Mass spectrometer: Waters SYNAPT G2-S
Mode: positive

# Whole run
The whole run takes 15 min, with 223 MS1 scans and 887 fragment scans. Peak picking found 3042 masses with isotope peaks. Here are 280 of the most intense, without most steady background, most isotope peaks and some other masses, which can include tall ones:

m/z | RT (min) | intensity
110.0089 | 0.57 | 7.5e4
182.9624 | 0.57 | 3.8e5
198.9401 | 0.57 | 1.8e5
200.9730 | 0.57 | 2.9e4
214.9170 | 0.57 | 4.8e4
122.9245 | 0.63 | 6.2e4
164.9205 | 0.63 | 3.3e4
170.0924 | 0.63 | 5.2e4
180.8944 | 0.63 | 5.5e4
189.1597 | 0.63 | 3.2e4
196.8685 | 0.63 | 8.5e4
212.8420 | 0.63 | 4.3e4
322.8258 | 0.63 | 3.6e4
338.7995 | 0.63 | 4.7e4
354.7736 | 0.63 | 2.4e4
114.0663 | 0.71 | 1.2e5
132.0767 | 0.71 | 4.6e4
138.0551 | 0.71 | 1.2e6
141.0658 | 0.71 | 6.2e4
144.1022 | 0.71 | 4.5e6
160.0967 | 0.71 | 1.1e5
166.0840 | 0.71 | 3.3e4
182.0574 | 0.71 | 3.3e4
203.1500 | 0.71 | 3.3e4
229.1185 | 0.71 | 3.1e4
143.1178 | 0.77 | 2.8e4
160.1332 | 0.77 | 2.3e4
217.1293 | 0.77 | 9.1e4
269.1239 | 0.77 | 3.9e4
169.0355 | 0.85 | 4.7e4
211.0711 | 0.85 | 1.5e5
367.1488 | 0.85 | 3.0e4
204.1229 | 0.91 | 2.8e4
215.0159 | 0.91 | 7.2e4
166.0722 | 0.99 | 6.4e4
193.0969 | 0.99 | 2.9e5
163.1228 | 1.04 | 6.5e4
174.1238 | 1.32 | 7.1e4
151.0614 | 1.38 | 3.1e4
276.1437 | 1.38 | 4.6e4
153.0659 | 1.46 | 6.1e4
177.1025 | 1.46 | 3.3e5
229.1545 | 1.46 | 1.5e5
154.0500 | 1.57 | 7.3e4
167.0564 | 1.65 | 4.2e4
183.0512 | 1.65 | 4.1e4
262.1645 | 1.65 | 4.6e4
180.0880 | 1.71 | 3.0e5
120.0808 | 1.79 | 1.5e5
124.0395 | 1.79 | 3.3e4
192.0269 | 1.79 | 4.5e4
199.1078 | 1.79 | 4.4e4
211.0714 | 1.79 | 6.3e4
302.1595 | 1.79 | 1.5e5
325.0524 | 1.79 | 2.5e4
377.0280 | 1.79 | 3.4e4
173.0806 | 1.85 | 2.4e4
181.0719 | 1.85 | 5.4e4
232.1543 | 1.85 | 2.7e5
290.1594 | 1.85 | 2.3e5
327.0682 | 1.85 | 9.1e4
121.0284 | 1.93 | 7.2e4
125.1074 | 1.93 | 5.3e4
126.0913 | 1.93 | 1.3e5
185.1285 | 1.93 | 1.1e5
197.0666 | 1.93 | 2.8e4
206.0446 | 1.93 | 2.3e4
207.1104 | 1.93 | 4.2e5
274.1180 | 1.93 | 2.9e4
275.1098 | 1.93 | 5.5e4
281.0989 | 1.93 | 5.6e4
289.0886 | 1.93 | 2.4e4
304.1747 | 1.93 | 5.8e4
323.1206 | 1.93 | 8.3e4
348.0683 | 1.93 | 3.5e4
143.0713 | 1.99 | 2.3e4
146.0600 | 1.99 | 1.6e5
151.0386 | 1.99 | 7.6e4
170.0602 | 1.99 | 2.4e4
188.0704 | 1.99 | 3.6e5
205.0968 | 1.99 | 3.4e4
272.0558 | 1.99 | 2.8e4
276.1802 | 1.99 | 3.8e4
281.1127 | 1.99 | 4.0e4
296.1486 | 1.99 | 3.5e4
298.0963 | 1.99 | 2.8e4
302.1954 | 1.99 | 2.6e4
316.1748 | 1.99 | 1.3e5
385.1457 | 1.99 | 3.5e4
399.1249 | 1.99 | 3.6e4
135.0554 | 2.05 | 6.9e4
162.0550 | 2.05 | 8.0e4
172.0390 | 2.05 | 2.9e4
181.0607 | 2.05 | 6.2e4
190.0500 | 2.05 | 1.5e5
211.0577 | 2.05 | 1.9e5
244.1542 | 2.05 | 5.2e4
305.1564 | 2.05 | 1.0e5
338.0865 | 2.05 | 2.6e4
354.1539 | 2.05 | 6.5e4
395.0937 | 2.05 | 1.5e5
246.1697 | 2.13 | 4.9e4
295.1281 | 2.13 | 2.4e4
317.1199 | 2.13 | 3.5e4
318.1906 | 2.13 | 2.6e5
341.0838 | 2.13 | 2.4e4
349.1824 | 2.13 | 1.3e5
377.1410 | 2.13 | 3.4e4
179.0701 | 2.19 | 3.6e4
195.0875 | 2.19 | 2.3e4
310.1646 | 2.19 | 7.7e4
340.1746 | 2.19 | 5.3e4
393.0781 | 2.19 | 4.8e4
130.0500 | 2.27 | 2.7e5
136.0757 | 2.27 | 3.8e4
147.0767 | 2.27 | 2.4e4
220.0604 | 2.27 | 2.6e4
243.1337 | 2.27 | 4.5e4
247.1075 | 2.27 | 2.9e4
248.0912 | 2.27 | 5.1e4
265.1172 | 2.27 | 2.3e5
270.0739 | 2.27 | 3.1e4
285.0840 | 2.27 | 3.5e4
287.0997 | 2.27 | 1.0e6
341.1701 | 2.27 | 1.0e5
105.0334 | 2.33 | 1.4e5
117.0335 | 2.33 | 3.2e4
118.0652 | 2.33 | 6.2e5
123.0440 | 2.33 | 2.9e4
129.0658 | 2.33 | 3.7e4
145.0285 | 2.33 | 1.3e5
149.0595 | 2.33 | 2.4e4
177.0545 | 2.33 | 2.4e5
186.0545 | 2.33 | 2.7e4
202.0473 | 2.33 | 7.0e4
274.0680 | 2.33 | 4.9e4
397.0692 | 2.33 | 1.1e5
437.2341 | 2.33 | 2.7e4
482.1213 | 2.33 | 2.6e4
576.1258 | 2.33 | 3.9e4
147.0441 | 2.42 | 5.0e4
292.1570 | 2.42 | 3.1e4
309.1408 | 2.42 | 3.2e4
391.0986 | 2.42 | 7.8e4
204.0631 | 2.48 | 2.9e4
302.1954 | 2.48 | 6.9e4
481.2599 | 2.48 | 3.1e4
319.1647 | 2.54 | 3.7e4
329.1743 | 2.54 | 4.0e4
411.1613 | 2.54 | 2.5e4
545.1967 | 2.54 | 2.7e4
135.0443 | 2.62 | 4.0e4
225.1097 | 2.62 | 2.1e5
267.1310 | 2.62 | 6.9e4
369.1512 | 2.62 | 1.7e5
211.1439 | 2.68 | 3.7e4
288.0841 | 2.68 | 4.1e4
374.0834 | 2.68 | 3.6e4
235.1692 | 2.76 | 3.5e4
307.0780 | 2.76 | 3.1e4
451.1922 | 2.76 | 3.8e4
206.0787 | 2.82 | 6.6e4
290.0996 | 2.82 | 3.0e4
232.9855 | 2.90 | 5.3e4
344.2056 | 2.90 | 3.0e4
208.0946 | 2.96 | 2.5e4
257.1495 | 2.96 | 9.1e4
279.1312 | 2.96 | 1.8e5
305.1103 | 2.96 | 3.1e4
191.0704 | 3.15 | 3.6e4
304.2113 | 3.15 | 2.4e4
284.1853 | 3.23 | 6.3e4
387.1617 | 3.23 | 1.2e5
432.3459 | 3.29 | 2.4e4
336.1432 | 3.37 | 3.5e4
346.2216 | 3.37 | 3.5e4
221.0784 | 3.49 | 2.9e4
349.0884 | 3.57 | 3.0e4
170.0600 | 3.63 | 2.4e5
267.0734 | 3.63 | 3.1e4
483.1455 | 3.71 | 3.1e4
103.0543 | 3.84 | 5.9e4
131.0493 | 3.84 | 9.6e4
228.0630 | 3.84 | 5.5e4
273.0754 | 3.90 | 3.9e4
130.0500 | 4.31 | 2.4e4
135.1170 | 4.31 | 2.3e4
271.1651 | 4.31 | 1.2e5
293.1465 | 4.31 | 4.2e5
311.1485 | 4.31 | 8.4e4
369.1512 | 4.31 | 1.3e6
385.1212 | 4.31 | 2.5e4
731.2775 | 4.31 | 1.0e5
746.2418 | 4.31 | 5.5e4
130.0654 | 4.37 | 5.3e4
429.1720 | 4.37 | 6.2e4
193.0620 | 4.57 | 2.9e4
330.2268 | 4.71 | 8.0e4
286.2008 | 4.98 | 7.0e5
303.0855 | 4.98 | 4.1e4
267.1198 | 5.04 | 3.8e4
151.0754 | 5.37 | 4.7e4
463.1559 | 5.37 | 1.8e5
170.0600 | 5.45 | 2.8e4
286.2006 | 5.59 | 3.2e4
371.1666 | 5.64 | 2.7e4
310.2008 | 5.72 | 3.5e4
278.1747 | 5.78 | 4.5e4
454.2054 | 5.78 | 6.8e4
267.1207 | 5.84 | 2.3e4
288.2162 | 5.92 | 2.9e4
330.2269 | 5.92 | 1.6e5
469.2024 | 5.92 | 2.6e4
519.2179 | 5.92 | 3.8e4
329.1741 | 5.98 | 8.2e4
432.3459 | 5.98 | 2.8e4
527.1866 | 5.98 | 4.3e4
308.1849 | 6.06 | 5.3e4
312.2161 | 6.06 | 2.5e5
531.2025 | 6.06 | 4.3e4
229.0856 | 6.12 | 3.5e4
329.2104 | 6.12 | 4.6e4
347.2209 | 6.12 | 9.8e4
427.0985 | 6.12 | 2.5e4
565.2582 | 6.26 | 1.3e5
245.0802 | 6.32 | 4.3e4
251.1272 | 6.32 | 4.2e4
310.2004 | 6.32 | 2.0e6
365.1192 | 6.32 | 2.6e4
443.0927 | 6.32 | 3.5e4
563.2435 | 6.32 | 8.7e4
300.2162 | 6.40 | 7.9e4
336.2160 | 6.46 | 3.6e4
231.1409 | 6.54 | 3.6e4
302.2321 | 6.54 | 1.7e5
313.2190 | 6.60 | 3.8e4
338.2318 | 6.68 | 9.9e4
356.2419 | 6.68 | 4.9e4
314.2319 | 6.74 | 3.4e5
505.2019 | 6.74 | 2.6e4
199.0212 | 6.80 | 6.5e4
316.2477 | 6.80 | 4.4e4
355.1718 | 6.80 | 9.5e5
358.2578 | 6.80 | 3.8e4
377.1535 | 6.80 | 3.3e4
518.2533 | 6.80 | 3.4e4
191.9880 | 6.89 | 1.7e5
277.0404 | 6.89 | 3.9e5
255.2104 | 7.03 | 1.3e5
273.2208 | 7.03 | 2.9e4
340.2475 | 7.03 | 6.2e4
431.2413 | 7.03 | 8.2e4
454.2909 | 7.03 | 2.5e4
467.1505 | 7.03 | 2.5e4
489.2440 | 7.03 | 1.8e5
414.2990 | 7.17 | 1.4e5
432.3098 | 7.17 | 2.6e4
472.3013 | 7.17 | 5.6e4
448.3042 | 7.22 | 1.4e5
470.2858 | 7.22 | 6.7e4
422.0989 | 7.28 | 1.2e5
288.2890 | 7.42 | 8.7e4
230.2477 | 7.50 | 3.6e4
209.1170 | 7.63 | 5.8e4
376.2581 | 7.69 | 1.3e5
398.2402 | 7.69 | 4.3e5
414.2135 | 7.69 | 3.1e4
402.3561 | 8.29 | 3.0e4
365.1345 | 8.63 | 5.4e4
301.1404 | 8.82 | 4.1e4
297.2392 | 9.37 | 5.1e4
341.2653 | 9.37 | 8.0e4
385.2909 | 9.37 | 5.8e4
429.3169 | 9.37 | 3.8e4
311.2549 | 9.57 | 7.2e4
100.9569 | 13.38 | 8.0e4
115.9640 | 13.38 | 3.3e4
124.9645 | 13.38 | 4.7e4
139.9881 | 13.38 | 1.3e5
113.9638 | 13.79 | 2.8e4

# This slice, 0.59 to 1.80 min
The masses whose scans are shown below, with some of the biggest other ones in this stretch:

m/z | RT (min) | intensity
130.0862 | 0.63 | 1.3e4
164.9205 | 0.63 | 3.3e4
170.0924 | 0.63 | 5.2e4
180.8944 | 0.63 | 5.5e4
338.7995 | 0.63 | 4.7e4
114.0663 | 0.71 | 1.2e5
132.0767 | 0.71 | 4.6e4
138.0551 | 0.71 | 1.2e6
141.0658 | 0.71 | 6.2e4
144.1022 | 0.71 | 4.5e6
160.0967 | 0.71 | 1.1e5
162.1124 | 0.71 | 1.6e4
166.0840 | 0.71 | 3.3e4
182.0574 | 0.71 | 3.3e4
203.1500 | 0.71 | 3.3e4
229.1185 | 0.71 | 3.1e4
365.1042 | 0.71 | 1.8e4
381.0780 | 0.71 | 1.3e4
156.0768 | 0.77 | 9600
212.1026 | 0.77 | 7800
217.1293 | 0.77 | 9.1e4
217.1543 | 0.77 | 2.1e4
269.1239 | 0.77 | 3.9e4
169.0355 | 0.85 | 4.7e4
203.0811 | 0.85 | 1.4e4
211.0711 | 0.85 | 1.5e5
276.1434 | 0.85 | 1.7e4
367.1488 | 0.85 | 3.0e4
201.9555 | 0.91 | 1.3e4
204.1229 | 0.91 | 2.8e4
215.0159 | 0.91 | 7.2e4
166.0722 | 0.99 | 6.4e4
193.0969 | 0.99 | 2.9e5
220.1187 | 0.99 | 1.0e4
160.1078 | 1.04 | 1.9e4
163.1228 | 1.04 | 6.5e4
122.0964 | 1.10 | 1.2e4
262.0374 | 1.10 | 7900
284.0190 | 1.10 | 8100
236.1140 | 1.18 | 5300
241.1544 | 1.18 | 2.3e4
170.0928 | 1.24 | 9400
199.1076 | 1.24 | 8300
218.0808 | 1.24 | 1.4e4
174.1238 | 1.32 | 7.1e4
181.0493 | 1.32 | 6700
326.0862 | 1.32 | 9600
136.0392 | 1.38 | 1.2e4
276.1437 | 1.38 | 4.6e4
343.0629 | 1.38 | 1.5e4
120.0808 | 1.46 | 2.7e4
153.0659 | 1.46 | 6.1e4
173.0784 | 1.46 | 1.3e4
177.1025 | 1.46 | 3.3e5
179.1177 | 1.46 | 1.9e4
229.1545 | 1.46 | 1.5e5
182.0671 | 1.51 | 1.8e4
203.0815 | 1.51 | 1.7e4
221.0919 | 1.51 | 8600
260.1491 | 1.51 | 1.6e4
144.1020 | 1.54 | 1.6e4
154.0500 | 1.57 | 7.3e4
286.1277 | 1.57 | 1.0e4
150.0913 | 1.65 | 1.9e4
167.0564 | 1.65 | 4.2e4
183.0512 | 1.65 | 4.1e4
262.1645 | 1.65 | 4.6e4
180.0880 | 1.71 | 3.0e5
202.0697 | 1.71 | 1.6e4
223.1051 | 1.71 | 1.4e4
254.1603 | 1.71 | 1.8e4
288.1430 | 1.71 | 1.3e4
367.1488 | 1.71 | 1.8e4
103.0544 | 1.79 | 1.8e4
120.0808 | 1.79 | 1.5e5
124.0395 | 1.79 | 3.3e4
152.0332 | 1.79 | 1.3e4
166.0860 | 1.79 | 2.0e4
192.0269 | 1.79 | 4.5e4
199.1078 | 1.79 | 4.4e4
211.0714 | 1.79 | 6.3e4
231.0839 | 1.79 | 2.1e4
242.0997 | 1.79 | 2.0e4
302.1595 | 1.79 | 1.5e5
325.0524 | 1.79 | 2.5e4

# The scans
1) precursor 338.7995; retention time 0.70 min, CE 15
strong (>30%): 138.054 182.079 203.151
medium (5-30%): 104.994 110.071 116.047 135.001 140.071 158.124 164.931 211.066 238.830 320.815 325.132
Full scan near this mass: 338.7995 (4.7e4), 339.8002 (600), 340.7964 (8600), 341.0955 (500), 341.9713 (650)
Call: No confident formula. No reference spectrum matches.

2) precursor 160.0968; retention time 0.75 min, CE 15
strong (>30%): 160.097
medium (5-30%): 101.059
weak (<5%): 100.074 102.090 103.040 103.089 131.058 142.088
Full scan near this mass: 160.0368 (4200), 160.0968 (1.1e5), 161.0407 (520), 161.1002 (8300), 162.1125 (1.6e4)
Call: Ion C7H14NO3+, likely [M+H]+ of C7H13NO3; structure open. Confidence 0.83.
Peak assignments: 100.074 C5H10NO+ loss of C2H4O2 | 101.059 C5H9O2+ loss of C2H5NO | 103.040 C4H7O3+ loss of C3H7N | 160.097 C7H14NO3+ precursor
Possible structures for C7H13NO3 [M+H]+ (probability): 0.11 C2:0 N-Acyl 5-aminovaleric acid, CC(=O)NCCCCC(=O)O | 0.89 something else

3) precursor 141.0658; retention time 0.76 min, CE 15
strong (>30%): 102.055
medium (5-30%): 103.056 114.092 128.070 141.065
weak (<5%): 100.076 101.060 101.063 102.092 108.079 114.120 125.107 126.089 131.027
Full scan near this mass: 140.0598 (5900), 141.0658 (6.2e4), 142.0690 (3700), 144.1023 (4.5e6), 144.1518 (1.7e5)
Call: The ion is C6H9N2O2+. This scan alone may not settle the call. Confidence 0.91.
Peak assignments: 102.055 C4H8NO2+ loss of C2HN | 141.065 C6H9N2O2+ precursor

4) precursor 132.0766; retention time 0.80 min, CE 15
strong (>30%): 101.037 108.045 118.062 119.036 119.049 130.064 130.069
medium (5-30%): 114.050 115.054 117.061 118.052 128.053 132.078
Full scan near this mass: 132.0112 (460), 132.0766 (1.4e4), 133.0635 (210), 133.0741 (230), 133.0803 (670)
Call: The ion is C4H10N3O2+. This scan alone may not settle the call. Much of the strong signal is not assigned to this ion.

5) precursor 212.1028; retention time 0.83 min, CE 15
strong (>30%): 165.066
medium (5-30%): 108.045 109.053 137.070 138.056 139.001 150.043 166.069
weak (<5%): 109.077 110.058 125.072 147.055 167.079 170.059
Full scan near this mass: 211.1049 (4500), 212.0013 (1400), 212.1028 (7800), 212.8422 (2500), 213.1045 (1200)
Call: Ion formula probably C9H14N3O3+. Confidence 0.80.
Peak assignments: 108.045 C6H6NO+ loss of C3H8N2O2 | 137.070 C7H9N2O+ loss of C2H5NO2 | 138.056 C7H8NO2+ loss of C2H6N2O | 165.066 C8H9N2O2+ loss of CH5NO

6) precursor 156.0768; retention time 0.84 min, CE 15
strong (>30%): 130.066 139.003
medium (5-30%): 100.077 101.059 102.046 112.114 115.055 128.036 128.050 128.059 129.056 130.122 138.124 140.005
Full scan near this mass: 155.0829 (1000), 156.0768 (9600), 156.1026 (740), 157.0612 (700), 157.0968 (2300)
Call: Ion formula probably C6H10N3O2+. May be an in-source fragment. Much of the strong signal is not assigned to this ion.

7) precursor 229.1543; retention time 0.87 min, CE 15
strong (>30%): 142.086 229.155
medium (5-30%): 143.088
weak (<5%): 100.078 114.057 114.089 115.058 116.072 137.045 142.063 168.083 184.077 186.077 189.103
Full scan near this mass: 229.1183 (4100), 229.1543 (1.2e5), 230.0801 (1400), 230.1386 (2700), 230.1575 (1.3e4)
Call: Ion formula probably C11H21N2O3+. Confidence 0.52.
Peak assignments: 142.086 C7H12NO2+ loss of C4H9NO | 229.155 C11H21N2O3+ precursor

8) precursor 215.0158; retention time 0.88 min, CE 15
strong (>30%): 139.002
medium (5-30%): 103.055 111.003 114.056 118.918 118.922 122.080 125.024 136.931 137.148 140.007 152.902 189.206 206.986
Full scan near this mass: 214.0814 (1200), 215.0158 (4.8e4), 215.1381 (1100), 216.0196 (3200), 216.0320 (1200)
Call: No confident formula. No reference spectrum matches.

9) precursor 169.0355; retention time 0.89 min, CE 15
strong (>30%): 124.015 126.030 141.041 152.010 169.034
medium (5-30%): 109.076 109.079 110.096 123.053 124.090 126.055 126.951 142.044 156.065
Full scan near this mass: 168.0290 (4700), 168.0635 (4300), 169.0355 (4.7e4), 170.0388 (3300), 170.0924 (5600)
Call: Ion C5H5N4O3+, likely [M+H]+ of C5H4N4O3; structure open. This scan alone may not settle the call. Confidence 0.92.
Peak assignments: 124.015 C4H2N3O2+ loss of CH3NO | 126.030 C4H4N3O2+ loss of HNCO | 141.041 C4H5N4O2+ loss of CO | 169.034 C5H5N4O3+ precursor
Possible structures for C5H4N4O3 [M+H]+ (probability): 0.38 Uric acid, O=c1[nH]c(=O)c2[nH]c(O)nc2[nH]1 | 0.08 2,4-dihydro-1H-pyrazolo[4,3-d]pyrimidine-3,5,7-trione, O=c1[nH]c(=O)c2[nH][nH]c(=O)c2[nH]1 | 0.54 something else

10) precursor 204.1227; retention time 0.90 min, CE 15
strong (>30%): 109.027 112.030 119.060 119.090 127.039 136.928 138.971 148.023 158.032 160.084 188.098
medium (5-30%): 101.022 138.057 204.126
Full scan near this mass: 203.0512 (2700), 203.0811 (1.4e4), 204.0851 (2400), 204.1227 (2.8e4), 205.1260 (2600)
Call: Ion formula probably C9H18NO4+. Much of the strong signal is not assigned to this ion.

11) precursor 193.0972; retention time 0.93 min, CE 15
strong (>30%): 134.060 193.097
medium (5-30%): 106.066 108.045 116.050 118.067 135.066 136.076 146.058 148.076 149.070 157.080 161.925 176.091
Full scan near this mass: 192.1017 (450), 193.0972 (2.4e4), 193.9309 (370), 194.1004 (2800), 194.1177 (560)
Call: [M+H]+ of C10H12N2O2; best candidate, uncertain: 3-Hydroxycotinine, CN1C(=O)C(O)CC1c1cccnc1. Confidence 0.56. Likely class: Pyridines and derivatives.
Peak assignments: 106.066 C7H8N+ loss of C3H5NO2 | 108.045 C6H6NO+ loss of C4H7NO | 116.050 C8H6N+ loss of C2H7NO2 | 134.060 C8H8NO+ loss of C2H5NO | 136.076 C8H10NO+ loss of C2H3NO | 148.076 C9H10NO+ loss of CH3NO | 149.070 C8H9N2O+ loss of C2H4O | 193.097 C10H13N2O2+ precursor
Possible structures for C10H12N2O2 [M+H]+ (probability): 0.56 3-Hydroxycotinine, CN1C(=O)C(O)CC1c1cccnc1 | 0.03 3-hydroxy-1-methyl-5-pyridin-2-ylpyrrolidin-2-one, CN1C(=O)C(O)CC1c1ccccn1 | 0.41 something else

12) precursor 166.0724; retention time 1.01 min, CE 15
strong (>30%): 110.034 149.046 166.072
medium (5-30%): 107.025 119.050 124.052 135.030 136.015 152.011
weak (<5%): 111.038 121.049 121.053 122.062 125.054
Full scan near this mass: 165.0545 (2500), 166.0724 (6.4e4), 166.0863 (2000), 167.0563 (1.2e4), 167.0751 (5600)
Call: Ion C6H8N5O+, likely [M+H]+ of C6H7N5O; structure open. Confidence 0.97. Likely class: Imidazopyrimidines.
Peak assignments: 107.025 C5H3N2O+ loss of CH5N3 | 110.034 C4H4N3O+ loss of C2H4N2 | 124.052 C5H6N3O+ loss of CH2N2 | 135.030 C5H3N4O+ loss of CH5N | 149.046 C6H5N4O+ loss of NH3 | 166.072 C6H8N5O+ precursor
Possible structures for C6H7N5O [M+H]+ (probability): 0.28 1-Methylguanine, Cn1c(N)nc2nc[nH]c2c1=O | 0.06 7-MeG, Cn1cnc2nc(N)nc(O)c21 | 0.05 2-amino-9-methanidyl-1,9-dihydropurin-9-ium-6-one, [CH2-][NH+]1C=Nc2c1nc(N)[nH]c2=O | 0.61 something else

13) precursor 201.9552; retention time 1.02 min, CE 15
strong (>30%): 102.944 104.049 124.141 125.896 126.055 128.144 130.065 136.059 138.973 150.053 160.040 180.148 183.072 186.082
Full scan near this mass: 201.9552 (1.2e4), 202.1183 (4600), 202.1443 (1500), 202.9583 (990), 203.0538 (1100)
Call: No confident formula. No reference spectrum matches.

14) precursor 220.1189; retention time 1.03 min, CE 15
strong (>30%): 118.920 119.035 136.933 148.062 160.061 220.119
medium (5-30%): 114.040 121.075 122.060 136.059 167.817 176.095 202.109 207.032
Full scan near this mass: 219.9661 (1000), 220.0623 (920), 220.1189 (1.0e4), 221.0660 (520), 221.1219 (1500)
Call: [M+H]+ of C10H13N5O; best candidate, uncertain: Zeatin, CC(=CCNc1nc[nH]c2ncnc1-2)CO. Confidence 0.62.
Peak assignments: 119.035 C5H3N4+ loss of C5H11NO | 121.075 C7H9N2+ loss of C3H5N3O | 122.060 C7H8NO+ loss of C3H6N4 | 148.062 C6H6N5+ loss of C4H8O | 160.061 C7H6N5+ loss of C3H8O | 202.109 C10H12N5+ loss of H2O | 220.119 C10H14N5O+ precursor
Possible structures for C10H13N5O [M+H]+ (probability): 0.62 Zeatin, CC(=CCNc1nc[nH]c2ncnc1-2)CO | 0.38 something else

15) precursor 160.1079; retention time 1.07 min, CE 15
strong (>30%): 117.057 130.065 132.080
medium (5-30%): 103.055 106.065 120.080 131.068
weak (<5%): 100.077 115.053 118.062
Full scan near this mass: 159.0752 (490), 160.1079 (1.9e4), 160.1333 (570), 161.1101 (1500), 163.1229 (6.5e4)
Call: Ion formula probably C6H14N3O2+. This scan alone may not settle the call. Much of the strong signal is not assigned to this ion.

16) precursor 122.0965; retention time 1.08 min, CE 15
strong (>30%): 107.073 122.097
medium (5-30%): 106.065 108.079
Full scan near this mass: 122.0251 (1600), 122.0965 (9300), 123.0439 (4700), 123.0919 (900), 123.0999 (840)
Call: [M+H]+ of C8H11N; best candidate, uncertain: N,N-Dimethylaniline, CN(C)c1ccccc1. Confidence 0.58. Likely class: Pyridines and derivatives.
Peak assignments: 106.065 C7H8N+ loss of CH4 | 122.097 C8H12N+ precursor
Possible structures for C8H11N [M+H]+ (probability): 0.58 N,N-Dimethylaniline, CN(C)c1ccccc1 | 0.05 2,4,6-Trimethylpyridine, Cc1cc(C)nc(C)c1 | 0.37 something else

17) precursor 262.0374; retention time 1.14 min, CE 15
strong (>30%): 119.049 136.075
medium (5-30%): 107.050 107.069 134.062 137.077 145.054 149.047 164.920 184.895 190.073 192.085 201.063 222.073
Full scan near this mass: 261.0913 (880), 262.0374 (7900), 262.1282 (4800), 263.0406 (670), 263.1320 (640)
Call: Ion formula probably C9H12NO6S+. Confidence 0.78. Likely class: Carboxylic acids and derivatives. The spectrum may be mixed.
Peak assignments: 107.050 C7H7O+ loss of C2H5NO5S | 119.049 C8H7O+ loss of CH5NO5S | 136.075 C8H10NO+ loss of CH2O5S | 190.073 C7H12NO5+ loss of C2OS
Possible structures for C9H11NO6S [M+H]+ (probability): 0.19 tyrosine O-sulfate, NC(Cc1ccc(OS(=O)(=O)O)cc1)C(=O)O | 0.08 2-amino-3-(2-sulfooxyphenyl)propanoic acid, NC(Cc1ccccc1OS(=O)(=O)O)C(=O)O | 0.08 N-sulfotyrosine, O=C(O)C(Cc1ccc(O)cc1)NS(=O)(=O)O | 0.65 something else

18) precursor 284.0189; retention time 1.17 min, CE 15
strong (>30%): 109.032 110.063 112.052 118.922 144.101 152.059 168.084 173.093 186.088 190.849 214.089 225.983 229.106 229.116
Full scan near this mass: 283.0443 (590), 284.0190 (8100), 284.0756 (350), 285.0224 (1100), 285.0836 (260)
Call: The ion is C9H11NNaO6S+. Another ion of the same compound would help confirm this. Much of the strong signal is not assigned to this ion.

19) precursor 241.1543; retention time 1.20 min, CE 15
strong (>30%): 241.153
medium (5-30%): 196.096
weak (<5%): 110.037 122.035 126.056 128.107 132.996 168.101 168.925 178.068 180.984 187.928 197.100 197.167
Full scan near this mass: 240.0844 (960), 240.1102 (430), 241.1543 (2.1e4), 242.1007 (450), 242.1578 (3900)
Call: Ion formula probably C12H21N2O3+. This scan alone may not settle the call.

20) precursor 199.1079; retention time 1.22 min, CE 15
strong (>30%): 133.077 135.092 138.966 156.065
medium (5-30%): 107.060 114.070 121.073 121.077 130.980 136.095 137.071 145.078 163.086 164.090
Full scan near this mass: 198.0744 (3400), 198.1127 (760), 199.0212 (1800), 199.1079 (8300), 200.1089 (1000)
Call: Ion formula probably C9H15N2O3+. Confidence 0.84.
Peak assignments: 107.060 C6H7N2+ loss of C3H8O3 | 121.077 C7H9N2+ loss of C2H6O3 | 133.077 C8H9N2+ | 135.092 C8H11N2+ loss of CH2O2 + H2O | 137.071 C7H9N2O+ loss of C2H6O2 | 156.065 C7H10NO3+ loss of C2H5N | 163.086 C9H11N2O+ loss of 2 H2O

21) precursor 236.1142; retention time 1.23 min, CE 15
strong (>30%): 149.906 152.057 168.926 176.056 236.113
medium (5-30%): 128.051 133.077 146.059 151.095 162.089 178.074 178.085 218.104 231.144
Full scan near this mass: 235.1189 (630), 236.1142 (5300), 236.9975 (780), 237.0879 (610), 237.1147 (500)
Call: Ion formula probably C10H14N5O2+. This spectrum alone may not be enough to confirm it.

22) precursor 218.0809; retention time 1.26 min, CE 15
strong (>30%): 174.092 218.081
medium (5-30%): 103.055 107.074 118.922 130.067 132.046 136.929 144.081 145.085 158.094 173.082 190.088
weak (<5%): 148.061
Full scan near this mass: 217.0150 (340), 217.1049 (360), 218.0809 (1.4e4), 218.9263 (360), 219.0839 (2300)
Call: The ion is C12H12NO3+. Confidence 0.92.
Peak assignments: 103.055 C8H7+ loss of C4H5NO3 | 132.046 C8H6NO+ loss of C4H6O2 | 144.081 C10H10N+ loss of C2H2O3 | 174.092 C11H12NO+ loss of CO2 | 190.088 C11H12NO2+ loss of CO | 218.081 C12H12NO3+ precursor

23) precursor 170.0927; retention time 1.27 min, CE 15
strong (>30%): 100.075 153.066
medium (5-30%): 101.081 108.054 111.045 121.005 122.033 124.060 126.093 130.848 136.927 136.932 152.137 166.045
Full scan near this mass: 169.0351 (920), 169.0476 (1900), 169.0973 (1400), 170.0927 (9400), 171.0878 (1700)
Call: The ion is C7H12N3O2+. This scan alone may not settle the call.

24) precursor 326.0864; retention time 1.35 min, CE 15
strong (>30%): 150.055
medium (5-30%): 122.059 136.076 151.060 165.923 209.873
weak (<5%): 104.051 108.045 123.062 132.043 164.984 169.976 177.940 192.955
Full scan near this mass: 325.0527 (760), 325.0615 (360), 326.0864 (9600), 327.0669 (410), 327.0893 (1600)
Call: Ion formula probably C14H16NO8+. Confidence 0.60.
Peak assignments: 104.051 C7H6N+ | 122.059 C7H8NO+ | 132.043 C8H6NO+ loss of C6H10O7 | 136.076 C8H10NO+ loss of C6H6O7 | 150.055 C8H8NO2+ loss of C6H8O6

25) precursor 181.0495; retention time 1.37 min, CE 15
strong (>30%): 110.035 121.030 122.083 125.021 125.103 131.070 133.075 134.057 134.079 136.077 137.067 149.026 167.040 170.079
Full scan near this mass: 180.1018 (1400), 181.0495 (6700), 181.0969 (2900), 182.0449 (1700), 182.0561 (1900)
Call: Ion formula probably C9H9O4+. Much of the strong signal is not assigned to this ion. The spectrum may be mixed.

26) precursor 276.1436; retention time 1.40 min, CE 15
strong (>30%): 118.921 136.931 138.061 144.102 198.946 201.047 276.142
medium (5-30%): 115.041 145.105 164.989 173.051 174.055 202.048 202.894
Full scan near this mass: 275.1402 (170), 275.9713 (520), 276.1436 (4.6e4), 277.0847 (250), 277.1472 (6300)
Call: Losses from the precursor: C5H8O4 to 144.102. No confident formula. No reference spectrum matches.

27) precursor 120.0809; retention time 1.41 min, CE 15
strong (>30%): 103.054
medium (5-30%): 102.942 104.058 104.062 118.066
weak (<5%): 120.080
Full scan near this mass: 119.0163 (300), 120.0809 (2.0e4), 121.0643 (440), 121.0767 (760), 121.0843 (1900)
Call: The ion is C8H10N+. Confidence 1.00.
Peak assignments: 103.054 C8H7+ loss of NH3 | 120.080 C8H10N+ precursor

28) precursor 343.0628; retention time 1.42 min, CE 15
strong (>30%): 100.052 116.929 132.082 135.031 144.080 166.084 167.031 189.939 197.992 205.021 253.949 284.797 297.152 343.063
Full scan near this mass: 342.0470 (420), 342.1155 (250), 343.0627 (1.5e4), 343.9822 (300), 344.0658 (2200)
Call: Losses from the precursor: C6H8O6 to 167.031. Small ions: 132.082 C9H10N+. No confident formula. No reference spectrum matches.

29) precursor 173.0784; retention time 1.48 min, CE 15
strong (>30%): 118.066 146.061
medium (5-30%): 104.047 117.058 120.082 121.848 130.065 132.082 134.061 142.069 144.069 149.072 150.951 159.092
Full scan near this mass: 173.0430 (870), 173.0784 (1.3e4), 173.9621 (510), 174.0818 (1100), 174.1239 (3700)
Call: No confident formula. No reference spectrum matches.

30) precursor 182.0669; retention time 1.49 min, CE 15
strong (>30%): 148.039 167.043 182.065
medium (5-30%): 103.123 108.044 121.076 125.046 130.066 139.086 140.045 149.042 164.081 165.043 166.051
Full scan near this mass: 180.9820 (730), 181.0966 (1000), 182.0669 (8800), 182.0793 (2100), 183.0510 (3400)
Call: Ion C6H8N5O2+, likely [M+H]+ of C6H7N5O2; structure open. This scan alone may not settle the call. Confidence 0.89.
Peak assignments: 125.046 C4H5N4O+ loss of C2H3NO | 140.045 C5H6N3O2+ loss of CH2N2

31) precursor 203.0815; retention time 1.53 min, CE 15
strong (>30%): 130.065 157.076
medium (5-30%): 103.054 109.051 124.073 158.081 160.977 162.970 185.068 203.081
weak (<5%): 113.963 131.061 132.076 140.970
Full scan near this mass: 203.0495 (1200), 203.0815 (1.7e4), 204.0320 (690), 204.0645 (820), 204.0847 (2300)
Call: Ion C11H11N2O2+, likely [M+H]+ of C11H10N2O2; structure open. Confidence 0.83.
Peak assignments: 103.054 C8H7+ loss of C3H4N2O2 | 130.065 C9H8N+ loss of C2H3NO2 | 131.061 C8H7N2+ loss of C3H4O2 | 157.076 C10H9N2+ loss of CH2O2 | 203.081 C11H11N2O2+ precursor

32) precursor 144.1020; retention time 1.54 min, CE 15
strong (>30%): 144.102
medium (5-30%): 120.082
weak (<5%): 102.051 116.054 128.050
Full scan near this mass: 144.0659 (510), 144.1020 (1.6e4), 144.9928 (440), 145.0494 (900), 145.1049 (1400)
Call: Ion formula probably C7H14NO2+.

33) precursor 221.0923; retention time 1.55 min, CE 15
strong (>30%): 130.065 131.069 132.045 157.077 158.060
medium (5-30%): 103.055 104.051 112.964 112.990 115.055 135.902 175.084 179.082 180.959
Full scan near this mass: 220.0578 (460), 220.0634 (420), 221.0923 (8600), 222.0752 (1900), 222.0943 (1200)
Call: Ion formula probably C11H13N2O3+. Confidence 0.81.
Peak assignments: 103.055 C8H7+ loss of C3H6N2O3 | 115.055 C9H7+ loss of C2H6N2O3 | 130.065 C9H8N+ loss of C2H5NO3 | 132.045 C8H6NO+ loss of C3H7NO2 | 157.077 C10H9N2+ loss of CH2O2 + H2O | 158.060 C10H8NO+ loss of CH5NO2 | 179.082 C9H11N2O2+ loss of C2H2O
Possible structures for C11H12N2O3 [M+H]+ (probability): 0.09 2-hydroxy-tryptophan, NC(Cc1c(O)[nH]c2ccccc12)C(=O)O | 0.03 Oxindolylalanine, NC(CC1C(=O)Nc2ccccc21)C(=O)O | 0.88 something else

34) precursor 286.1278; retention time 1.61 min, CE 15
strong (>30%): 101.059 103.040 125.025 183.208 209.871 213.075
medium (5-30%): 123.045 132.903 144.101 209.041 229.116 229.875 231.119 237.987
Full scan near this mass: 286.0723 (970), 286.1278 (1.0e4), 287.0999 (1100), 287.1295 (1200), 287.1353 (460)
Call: Ion formula probably C13H20NO6+. This scan alone may not settle the call. Much of the strong signal is not assigned to this ion.

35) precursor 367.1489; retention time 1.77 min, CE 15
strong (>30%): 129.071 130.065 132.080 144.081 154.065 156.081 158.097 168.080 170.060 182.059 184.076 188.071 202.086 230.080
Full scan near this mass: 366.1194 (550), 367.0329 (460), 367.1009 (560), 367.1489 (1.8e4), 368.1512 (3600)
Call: Level 3: C17H22N2O7 | [M+H]+ | 1-beta-D-Glucopyranosyl-L-tryptophan or isomer | NC(Cc1cn(C2OC(CO)C(O)C(O)C2O)c2ccccc12)C(=O)O. (Nucleoside and nucleotide analogues).
Peak assignments: 129.071 C10H9+ | 130.065 C9H8N+ | 132.080 C9H10N+ | 144.081 C10H10N+ | 156.081 C11H10N+ | 158.097 C11H12N+ | 168.080 C12H10N+ loss of C5H13NO7 | 170.060 C11H8NO+ loss of C6H15NO6 | 182.059 C12H8NO+ | 184.076 C12H10NO+ loss of C5H13NO6 | 188.071 C11H10NO2+ loss of C6H13NO5 | 202.086 C12H12NO2+ loss of C5H11NO5 | 230.080 C13H12NO3+ loss of C4H11NO4

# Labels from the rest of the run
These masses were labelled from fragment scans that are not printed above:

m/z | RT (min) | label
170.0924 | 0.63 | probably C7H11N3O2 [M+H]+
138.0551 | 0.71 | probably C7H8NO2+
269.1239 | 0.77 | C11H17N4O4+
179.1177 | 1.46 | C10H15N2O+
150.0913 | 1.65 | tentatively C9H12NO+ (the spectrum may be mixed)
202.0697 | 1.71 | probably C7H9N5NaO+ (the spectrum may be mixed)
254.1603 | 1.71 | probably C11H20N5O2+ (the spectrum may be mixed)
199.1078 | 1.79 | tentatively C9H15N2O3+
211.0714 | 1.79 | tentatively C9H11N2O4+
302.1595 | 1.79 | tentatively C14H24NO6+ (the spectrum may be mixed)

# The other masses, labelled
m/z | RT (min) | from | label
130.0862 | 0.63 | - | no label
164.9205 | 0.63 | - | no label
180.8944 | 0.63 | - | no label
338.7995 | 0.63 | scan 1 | no label
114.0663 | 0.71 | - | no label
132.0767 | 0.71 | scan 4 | probably C4H10N3O2+ (the spectrum may be mixed)
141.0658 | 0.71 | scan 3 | probably C6H9N2O2+
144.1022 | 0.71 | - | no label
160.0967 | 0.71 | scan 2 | probably C7H13NO3 [M+H]+
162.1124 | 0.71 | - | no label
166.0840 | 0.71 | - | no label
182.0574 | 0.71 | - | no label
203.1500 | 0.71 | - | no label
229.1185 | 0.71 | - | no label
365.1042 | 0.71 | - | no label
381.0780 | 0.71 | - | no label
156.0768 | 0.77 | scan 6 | tentatively C6H10N3O2+ (the spectrum may be mixed)
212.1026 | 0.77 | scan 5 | tentatively C9H14N3O3+
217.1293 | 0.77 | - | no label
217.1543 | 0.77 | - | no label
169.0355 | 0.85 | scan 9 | probably C5H4N4O3 [M+H]+
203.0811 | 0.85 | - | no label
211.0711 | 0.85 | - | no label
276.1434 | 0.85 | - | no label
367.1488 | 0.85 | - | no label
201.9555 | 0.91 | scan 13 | no label
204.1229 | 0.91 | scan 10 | tentatively C9H18NO4+ (the spectrum may be mixed)
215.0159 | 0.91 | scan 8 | no label
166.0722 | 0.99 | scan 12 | probably C6H7N5O [M+H]+
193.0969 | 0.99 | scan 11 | tentatively 3-Hydroxycotinine, C10H12N2O2 [M+H]+
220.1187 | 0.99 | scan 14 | tentatively Zeatin, C10H13N5O [M+H]+
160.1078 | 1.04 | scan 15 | tentatively C6H14N3O2+ (the spectrum may be mixed)
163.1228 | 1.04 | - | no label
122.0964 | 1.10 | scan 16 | tentatively N,N-Dimethylaniline, C8H11N [M+H]+, usually a lab contaminant
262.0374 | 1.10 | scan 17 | tentatively C9H12NO6S+ (the spectrum may be mixed)
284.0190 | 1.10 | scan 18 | probably C9H11NNaO6S+ (the spectrum may be mixed)
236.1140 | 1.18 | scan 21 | tentatively C10H14N5O2+
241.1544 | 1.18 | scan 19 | tentatively C12H21N2O3+
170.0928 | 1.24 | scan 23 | probably C7H12N3O2+
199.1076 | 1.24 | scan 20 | tentatively C9H15N2O3+
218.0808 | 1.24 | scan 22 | C12H12NO3+
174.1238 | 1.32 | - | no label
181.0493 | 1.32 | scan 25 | tentatively C9H9O4+ (the spectrum may be mixed)
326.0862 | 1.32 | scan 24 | tentatively C14H16NO8+
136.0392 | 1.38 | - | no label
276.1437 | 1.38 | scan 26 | no label
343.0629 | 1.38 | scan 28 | no label
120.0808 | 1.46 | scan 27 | C8H10N+
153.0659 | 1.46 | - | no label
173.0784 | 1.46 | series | likely a PEG-type polymer or detergent, one of a series 44.026 Da apart in neutral mass
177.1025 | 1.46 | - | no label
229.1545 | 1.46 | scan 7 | tentatively C11H21N2O3+
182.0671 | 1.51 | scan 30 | probably C6H7N5O2 [M+H]+
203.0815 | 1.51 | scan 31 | probably C11H10N2O2 [M+H]+
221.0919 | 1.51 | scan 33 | tentatively C11H13N2O3+
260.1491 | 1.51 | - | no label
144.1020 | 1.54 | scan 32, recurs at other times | tentatively C7H14NO2+ (perhaps background, or a peak's tail)
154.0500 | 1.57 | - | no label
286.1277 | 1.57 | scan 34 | tentatively C13H20NO6+ (the spectrum may be mixed)
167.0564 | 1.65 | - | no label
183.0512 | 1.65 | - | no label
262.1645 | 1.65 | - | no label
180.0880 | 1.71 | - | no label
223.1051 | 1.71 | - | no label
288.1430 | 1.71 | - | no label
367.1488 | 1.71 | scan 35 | tentatively 1-beta-D-Glucopyranosyl-L-tryptophan or an isomer, C17H22N2O7 [M+H]+
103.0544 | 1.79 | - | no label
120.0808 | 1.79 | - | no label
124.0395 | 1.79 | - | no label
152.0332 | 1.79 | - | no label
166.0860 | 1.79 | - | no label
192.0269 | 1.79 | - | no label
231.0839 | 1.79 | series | likely a PEG-type polymer or detergent, one of a series 44.026 Da apart in neutral mass
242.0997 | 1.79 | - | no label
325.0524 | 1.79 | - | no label